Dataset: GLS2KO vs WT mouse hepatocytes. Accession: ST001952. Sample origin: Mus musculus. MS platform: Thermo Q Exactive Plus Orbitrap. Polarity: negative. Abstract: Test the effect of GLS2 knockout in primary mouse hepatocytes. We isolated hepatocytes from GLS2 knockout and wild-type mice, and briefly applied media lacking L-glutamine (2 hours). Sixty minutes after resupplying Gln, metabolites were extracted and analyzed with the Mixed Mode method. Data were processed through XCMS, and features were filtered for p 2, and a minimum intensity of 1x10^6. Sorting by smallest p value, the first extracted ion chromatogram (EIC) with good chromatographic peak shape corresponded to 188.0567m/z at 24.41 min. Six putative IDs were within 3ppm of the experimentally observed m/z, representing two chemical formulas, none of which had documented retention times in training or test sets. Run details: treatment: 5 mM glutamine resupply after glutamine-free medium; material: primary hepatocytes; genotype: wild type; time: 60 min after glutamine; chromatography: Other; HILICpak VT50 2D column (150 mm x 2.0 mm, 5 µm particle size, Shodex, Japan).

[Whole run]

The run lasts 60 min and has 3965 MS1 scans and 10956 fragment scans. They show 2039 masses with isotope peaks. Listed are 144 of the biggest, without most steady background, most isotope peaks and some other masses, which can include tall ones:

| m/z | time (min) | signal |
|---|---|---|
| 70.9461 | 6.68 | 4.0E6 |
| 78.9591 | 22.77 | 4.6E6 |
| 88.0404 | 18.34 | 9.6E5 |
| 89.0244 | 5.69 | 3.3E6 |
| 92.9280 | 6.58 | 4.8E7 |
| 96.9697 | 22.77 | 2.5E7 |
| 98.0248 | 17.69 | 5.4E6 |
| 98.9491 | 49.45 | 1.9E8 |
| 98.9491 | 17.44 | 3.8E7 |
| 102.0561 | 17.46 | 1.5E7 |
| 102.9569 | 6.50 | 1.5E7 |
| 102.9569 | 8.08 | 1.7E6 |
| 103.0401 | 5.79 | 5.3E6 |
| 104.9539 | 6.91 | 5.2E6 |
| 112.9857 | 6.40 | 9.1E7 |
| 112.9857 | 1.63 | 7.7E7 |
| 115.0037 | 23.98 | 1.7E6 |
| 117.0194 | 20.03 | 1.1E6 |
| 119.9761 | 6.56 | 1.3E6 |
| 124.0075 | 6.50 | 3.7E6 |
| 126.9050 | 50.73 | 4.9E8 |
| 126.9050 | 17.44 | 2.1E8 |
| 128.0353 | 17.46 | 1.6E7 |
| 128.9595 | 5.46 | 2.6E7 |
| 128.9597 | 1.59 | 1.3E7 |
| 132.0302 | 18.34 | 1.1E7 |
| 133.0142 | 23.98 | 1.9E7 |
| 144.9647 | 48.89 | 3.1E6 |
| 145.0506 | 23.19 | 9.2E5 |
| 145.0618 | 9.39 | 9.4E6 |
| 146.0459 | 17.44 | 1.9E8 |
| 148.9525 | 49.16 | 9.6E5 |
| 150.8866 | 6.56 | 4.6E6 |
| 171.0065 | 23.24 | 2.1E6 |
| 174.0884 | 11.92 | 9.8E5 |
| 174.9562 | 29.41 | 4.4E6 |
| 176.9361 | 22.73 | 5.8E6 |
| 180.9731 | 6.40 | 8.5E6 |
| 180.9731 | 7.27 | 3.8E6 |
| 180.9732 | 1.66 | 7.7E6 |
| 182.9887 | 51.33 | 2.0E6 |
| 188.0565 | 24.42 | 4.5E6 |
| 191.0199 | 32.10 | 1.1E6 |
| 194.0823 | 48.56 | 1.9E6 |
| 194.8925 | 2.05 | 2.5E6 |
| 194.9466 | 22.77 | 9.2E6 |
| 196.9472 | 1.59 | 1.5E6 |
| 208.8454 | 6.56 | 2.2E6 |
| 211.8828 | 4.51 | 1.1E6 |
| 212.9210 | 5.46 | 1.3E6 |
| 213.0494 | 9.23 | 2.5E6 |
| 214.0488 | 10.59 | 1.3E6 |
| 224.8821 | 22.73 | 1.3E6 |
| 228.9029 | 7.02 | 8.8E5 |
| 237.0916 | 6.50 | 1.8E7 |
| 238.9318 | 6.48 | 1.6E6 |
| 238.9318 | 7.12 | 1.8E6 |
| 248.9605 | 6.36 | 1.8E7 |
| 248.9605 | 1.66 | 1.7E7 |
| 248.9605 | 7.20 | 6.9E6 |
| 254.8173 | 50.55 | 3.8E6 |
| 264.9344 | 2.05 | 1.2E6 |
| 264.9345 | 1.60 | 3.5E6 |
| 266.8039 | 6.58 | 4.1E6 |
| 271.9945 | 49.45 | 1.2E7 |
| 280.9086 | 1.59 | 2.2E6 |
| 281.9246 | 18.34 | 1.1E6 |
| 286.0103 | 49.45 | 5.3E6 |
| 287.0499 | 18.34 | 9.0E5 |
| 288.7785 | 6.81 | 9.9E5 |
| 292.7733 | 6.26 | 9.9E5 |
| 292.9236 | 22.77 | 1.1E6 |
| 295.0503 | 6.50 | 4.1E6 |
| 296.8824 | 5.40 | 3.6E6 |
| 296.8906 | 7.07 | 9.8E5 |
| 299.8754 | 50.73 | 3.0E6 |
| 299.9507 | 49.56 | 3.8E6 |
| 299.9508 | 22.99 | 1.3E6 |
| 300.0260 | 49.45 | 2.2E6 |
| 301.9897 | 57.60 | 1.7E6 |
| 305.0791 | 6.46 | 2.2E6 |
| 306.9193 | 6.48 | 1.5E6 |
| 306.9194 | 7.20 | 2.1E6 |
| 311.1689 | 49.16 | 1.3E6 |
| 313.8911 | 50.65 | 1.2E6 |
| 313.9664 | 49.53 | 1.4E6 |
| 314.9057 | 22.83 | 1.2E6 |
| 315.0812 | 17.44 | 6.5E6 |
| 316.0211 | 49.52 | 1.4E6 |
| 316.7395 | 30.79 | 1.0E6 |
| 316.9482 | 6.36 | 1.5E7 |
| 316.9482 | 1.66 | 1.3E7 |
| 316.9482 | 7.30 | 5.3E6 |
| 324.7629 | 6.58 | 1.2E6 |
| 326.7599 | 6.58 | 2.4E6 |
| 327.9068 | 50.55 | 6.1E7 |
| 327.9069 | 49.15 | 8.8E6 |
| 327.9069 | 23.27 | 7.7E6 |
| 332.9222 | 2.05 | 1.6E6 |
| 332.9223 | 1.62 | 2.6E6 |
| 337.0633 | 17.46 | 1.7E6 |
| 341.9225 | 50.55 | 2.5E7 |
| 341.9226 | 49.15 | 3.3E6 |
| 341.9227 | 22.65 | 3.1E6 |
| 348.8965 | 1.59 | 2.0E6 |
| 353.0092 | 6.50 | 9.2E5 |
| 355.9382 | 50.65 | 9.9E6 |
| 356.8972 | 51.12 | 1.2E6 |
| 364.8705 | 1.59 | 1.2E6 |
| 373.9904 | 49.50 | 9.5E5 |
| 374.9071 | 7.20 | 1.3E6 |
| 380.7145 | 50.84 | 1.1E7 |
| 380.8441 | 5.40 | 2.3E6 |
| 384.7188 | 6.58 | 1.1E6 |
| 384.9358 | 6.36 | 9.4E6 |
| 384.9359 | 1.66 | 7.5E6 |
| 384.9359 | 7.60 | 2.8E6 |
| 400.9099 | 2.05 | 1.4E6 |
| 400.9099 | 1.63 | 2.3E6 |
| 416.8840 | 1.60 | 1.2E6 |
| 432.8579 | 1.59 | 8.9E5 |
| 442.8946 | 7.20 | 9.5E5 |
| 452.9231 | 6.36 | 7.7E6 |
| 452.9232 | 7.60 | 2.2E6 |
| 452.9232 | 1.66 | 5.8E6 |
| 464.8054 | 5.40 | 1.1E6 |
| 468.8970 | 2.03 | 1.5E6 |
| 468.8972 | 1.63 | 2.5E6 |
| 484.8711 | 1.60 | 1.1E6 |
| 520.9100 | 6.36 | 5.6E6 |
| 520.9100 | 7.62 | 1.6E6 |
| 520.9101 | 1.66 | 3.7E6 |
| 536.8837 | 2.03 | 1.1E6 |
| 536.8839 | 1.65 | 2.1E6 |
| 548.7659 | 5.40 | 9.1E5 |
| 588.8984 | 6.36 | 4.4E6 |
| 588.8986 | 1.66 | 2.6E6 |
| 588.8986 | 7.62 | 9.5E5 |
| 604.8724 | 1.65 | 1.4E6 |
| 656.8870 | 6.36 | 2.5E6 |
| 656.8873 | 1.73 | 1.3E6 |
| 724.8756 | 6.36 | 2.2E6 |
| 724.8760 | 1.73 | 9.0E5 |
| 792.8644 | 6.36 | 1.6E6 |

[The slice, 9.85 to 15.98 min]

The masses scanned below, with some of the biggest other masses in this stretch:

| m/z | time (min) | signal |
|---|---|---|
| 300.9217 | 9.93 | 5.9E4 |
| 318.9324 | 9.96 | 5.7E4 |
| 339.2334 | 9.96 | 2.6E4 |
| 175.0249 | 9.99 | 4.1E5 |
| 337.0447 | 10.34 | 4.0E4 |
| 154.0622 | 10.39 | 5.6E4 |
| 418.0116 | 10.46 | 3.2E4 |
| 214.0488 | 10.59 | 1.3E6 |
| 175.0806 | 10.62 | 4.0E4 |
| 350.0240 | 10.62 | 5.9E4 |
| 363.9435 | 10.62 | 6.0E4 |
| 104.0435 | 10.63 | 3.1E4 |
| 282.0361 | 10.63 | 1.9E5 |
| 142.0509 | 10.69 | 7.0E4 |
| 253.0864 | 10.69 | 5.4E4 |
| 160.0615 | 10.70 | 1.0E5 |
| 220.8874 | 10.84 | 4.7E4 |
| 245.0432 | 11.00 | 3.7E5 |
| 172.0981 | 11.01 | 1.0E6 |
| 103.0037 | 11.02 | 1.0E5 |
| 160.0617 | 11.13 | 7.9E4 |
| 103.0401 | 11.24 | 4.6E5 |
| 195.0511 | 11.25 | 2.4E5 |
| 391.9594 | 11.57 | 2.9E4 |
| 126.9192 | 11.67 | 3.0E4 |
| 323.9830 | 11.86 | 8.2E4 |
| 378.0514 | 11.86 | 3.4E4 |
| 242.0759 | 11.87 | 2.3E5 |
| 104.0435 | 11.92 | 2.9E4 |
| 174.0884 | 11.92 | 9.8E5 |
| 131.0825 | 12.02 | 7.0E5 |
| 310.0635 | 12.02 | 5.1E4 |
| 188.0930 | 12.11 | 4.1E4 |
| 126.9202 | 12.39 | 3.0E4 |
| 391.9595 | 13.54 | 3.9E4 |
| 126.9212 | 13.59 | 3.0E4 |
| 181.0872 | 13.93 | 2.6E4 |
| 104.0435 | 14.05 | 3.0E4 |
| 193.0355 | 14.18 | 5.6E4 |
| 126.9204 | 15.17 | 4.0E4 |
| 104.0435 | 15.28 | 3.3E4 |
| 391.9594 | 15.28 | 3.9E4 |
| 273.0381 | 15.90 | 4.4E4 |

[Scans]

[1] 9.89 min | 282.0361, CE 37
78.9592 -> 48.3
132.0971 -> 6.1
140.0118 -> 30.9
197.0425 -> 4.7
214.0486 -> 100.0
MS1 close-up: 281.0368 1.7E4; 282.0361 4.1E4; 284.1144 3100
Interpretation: [M-H+HCOONa]- of C5H14NO6P; best candidate, uncertain: glycerol-3-phosphoethanolamine, NCCOP(=O)(O)OCC(O)CO. This ion alone may not settle the call. (p = 0.65).
Peaks:
  78.9592: O3P-
  140.0118: C2H7NO4P-
  214.0486: C5H13NO6P- (loss of CHNaO2)

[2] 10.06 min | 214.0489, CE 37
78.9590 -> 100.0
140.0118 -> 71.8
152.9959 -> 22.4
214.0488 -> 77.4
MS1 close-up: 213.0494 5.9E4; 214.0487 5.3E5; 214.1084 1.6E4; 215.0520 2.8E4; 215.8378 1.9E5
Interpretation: Appears at about the same time as scan 1, and the two masses fit one molecule, C5H14NO6P, as [M-H+HCOONa]- there and [M-H]- here. That would make the ion C5H13NO6P-.
Peaks:
  78.9590: O3P-
  140.0118: C2H7NO4P- (loss of C3H6O2)
  152.9959: C3H6O5P- (loss of C2H7NO)
  214.0488: precursor

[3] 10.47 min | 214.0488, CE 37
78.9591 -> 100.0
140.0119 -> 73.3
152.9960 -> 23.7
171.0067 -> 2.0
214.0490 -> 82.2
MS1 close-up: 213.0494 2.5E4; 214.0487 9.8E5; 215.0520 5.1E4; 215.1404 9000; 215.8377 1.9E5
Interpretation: This mass peaks at the same time as that of scan 1, and together they fit one molecule, C5H14NO6P, as [M-H+HCOONa]- there and [M-H]- here. The ion is then C5H13NO6P-.
Peaks:
  78.9591: O3P-
  140.0119: C2H7NO4P- (loss of C3H6O2)
  152.9960: C3H6O5P- (loss of C2H7NO)
  214.0490: precursor

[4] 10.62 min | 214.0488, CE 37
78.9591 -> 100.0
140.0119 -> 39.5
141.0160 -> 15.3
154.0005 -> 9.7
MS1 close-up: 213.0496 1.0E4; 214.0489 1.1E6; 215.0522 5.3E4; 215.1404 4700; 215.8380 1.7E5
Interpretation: This mass peaks at the same time as that of scan 1, and the two masses fit one molecule, C5H14NO6P, as [M-H+HCOONa]- there and [M-H]- here. That would make the ion C5H13NO6P-.
Peaks:
  78.9591: O3P-
  140.0119: C2H7NO4P- (loss of C3H6O2)

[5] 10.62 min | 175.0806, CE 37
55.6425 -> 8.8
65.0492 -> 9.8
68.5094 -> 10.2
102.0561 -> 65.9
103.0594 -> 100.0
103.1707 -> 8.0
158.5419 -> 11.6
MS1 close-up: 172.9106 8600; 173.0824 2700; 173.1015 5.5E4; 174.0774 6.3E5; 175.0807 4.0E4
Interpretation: Likely formula C8H16O2S ([M-H]-, ion C8H15O2S-). (p = 0.85).
Possible structures for C8H16O2S [M-H]- (probability):
  3-(3-methylbutylsulfanyl)propanoic acid, CC(C)CCSCCC(=O)O: 0.18
  3-pentylsulfanylpropanoic acid, CCCCCSCCC(=O)O: 0.15
  something else: 0.67
Peaks:
  103.0594: C5H11S- (loss of C3H4O2)

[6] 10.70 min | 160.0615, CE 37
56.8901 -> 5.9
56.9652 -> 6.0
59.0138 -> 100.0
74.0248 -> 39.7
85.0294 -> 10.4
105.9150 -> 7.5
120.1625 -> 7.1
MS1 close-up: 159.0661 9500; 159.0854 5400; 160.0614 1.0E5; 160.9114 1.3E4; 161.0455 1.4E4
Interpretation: The ion is C6H10NO4-. (p = 1.00).
Peaks:
  59.0138: C2H3O2-
  74.0248: C2H4NO2- (loss of C4H6O2)
  85.0294: C4H5O2- (loss of C2H5NO2)

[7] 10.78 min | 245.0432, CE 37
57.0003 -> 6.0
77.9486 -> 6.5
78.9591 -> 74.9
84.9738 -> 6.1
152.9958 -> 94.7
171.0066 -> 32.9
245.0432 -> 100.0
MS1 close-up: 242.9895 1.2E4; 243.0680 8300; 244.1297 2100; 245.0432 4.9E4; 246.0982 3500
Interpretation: The ion is C6H14O8P-. (p = 1.00).
Peaks:
  78.9591: O3P-
  152.9958: C3H6O5P- (loss of C3H8O3)
  171.0066: C3H8O6P- (loss of C3H6O2)
  245.0432: precursor

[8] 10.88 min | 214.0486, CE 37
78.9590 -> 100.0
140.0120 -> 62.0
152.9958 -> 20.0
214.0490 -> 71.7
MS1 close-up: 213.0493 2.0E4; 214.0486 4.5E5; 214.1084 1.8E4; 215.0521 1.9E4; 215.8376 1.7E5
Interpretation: This mass peaks at the same time as that of scan 1, and together they fit one molecule, C5H14NO6P, as [M-H+HCOONa]- there and [M-H]- here. The ion is then C5H13NO6P-.
Peaks:
  78.9590: O3P-
  140.0120: C2H7NO4P- (loss of C3H6O2)
  152.9958: C3H6O5P- (loss of C2H7NO)
  214.0490: precursor

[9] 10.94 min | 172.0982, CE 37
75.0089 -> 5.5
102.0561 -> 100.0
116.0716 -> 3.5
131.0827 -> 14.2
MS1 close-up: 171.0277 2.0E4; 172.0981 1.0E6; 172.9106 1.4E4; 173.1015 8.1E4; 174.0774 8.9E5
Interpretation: Likely formula C8H15NO3 ([M-H]-, ion C8H14NO3-). (p = 0.96). Class: Carboxylic acids and derivatives.
Peaks:
  75.0089: C2H3O3- (loss of C6H11N)
  102.0561: C4H8NO2- (loss of C4H6O)

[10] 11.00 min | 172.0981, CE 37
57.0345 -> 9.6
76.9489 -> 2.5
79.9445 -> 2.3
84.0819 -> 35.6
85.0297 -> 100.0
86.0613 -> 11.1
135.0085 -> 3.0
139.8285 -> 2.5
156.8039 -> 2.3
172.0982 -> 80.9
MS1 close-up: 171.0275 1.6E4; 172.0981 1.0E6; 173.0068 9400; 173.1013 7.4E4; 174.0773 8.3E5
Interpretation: Likely formula C8H15NO3 ([M-H]-, ion C8H14NO3-). (p = 0.99).
Possible structures for C8H15NO3 [M-H]- (probability):
  CC(C)(C(=O)O)N1CCOCC1: 0.33
  something else: 0.67
Peaks:
  57.0345: C3H5O-
  84.0819: C5H10N- (loss of C3H4O3)
  85.0297: C4H5O2- (loss of C4H9NO)
  86.0613: C4H8NO- (loss of C4H6O2)
  172.0982: precursor

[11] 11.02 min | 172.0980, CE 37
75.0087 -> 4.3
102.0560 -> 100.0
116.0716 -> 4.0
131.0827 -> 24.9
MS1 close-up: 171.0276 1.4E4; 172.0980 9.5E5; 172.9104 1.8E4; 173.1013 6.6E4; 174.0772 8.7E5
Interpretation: Likely formula C8H15NO3 ([M-H]-, ion C8H14NO3-). (p = 0.96). Class: Carboxylic acids and derivatives.
Peaks:
  75.0087: C2H3O3- (loss of C6H11N)
  102.0560: C4H8NO2- (loss of C4H6O)

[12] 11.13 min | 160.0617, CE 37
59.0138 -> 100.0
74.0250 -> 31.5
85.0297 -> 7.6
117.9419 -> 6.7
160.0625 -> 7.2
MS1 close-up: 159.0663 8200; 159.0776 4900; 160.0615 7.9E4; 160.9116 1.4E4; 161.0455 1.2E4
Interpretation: The ion is C6H10NO4-. (p = 1.00).
Peaks:
  59.0138: C2H3O2-
  74.0250: C2H4NO2- (loss of C4H6O2)
  85.0297: C4H5O2- (loss of C2H5NO2)
  160.0625: precursor

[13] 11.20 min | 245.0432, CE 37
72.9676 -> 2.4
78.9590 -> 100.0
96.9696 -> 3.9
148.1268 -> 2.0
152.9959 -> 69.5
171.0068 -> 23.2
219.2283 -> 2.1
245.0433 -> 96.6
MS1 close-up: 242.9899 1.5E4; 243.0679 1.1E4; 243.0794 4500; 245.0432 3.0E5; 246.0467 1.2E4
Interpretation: The ion is C6H14O8P-. (p = 1.00).
Peaks:
  78.9590: O3P-
  152.9959: C3H6O5P- (loss of C3H8O3)
  171.0068: C3H8O6P- (loss of C3H6O2)
  245.0433: precursor

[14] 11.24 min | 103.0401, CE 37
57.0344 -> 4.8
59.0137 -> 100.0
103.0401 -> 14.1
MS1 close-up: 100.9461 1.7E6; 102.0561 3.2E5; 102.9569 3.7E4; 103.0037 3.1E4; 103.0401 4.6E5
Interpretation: The ion is C4H7O3-. (p = 1.00).
Peaks:
  57.0344: C3H5O- (loss of CH2O2)
  59.0137: C2H3O2- (loss of C2H4O)
  103.0401: precursor

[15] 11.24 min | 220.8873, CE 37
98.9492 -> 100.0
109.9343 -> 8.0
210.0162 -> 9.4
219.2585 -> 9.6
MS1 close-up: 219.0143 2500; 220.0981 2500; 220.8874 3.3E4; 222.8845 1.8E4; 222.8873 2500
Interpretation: Reads as inorganic or metal-containing ion. (p = 0.65)

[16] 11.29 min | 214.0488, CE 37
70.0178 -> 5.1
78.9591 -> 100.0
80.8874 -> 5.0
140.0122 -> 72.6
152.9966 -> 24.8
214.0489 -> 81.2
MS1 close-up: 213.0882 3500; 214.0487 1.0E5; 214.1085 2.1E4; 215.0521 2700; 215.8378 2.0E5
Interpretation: This mass peaks at the same time as that of scan 1, and together they fit one molecule, C5H14NO6P, as [M-H+HCOONa]- there and [M-H]- here. The ion is then C5H13NO6P-.
Peaks:
  78.9591: O3P-
  140.0122: C2H7NO4P- (loss of C3H6O2)
  152.9966: C3H6O5P- (loss of C2H7NO)
  214.0489: precursor

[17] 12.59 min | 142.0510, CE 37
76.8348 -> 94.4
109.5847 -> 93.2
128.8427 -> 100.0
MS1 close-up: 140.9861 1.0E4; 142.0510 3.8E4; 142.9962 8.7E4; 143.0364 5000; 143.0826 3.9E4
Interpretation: Best ion formula, uncertain: C6H8NO3-. This scan alone may not settle the call. Some main peaks are unassigned, so the spectrum may be mixed.

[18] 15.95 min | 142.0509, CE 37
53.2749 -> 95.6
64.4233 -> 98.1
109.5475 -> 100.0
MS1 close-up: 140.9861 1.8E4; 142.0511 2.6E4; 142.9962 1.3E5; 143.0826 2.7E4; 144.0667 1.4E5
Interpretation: Best ion formula, uncertain: C6H8NO3-. This ion alone may not settle the call. Some main peaks are unassigned, so the spectrum may be mixed.

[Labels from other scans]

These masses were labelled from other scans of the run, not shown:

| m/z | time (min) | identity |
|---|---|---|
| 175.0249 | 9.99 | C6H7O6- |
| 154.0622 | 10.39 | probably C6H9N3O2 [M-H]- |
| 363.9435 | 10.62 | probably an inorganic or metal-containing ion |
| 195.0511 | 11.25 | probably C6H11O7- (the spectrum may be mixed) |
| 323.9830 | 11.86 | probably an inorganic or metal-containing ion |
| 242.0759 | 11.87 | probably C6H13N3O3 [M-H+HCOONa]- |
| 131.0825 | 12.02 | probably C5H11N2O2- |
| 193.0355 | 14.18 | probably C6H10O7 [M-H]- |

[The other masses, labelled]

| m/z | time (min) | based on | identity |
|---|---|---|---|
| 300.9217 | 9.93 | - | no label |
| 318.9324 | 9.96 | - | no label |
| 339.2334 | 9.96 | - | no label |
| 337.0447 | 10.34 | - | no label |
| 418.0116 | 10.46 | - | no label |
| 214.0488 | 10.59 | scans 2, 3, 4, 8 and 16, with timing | probably [M-H]- of the molecule that gives 282.0361 (tentatively glycerol-3-phosphoethanolamine) |
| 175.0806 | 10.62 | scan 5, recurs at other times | probably C8H16O2S [M-H]- (perhaps background, or a peak's tail) |
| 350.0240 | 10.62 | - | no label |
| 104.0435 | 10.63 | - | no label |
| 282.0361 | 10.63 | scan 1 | tentatively glycerol-3-phosphoethanolamine, C5H14NO6P [M-H+HCOONa]- |
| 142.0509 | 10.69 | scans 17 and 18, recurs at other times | tentatively C6H8NO3- (the spectrum may be mixed) (perhaps background, or a peak's tail) |
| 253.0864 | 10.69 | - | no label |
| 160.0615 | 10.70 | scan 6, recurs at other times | C6H10NO4- (perhaps background, or a peak's tail) |
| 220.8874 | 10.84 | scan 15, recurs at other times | probably an inorganic or metal-containing ion (perhaps background, or a peak's tail) |
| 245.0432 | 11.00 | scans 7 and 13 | C6H14O8P- |
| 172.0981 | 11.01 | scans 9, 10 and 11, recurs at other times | probably C8H15NO3 [M-H]- (perhaps background, or a peak's tail) |
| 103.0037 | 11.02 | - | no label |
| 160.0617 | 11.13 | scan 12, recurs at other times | C6H10NO4- (perhaps background, or a peak's tail) |
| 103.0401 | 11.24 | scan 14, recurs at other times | C4H7O3- (perhaps background, or a peak's tail) |
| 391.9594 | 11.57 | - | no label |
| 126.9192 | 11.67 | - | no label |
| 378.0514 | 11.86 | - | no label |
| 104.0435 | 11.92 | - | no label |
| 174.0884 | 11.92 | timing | probably [M-H]- of the molecule that gives 242.0759 (C6H13N3O3) |
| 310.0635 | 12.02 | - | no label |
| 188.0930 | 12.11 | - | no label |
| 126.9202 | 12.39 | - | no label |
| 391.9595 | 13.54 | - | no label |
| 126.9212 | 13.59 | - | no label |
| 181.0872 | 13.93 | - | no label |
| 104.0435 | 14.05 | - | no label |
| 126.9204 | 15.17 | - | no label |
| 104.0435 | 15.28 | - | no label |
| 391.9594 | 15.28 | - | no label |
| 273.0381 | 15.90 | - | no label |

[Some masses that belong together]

- At 10.63 min, 2 masses probably come from one molecule, tentatively glycerol-3-phosphoethanolamine (C5H14NO6P): 282.0361 [M-H+HCOONa]- and 214.0488 [M-H]-.
- At 11.87 min, 2 masses probably come from one molecule, C6H13N3O3: 242.0759 [M-H+HCOONa]- and 174.0884 [M-H]-.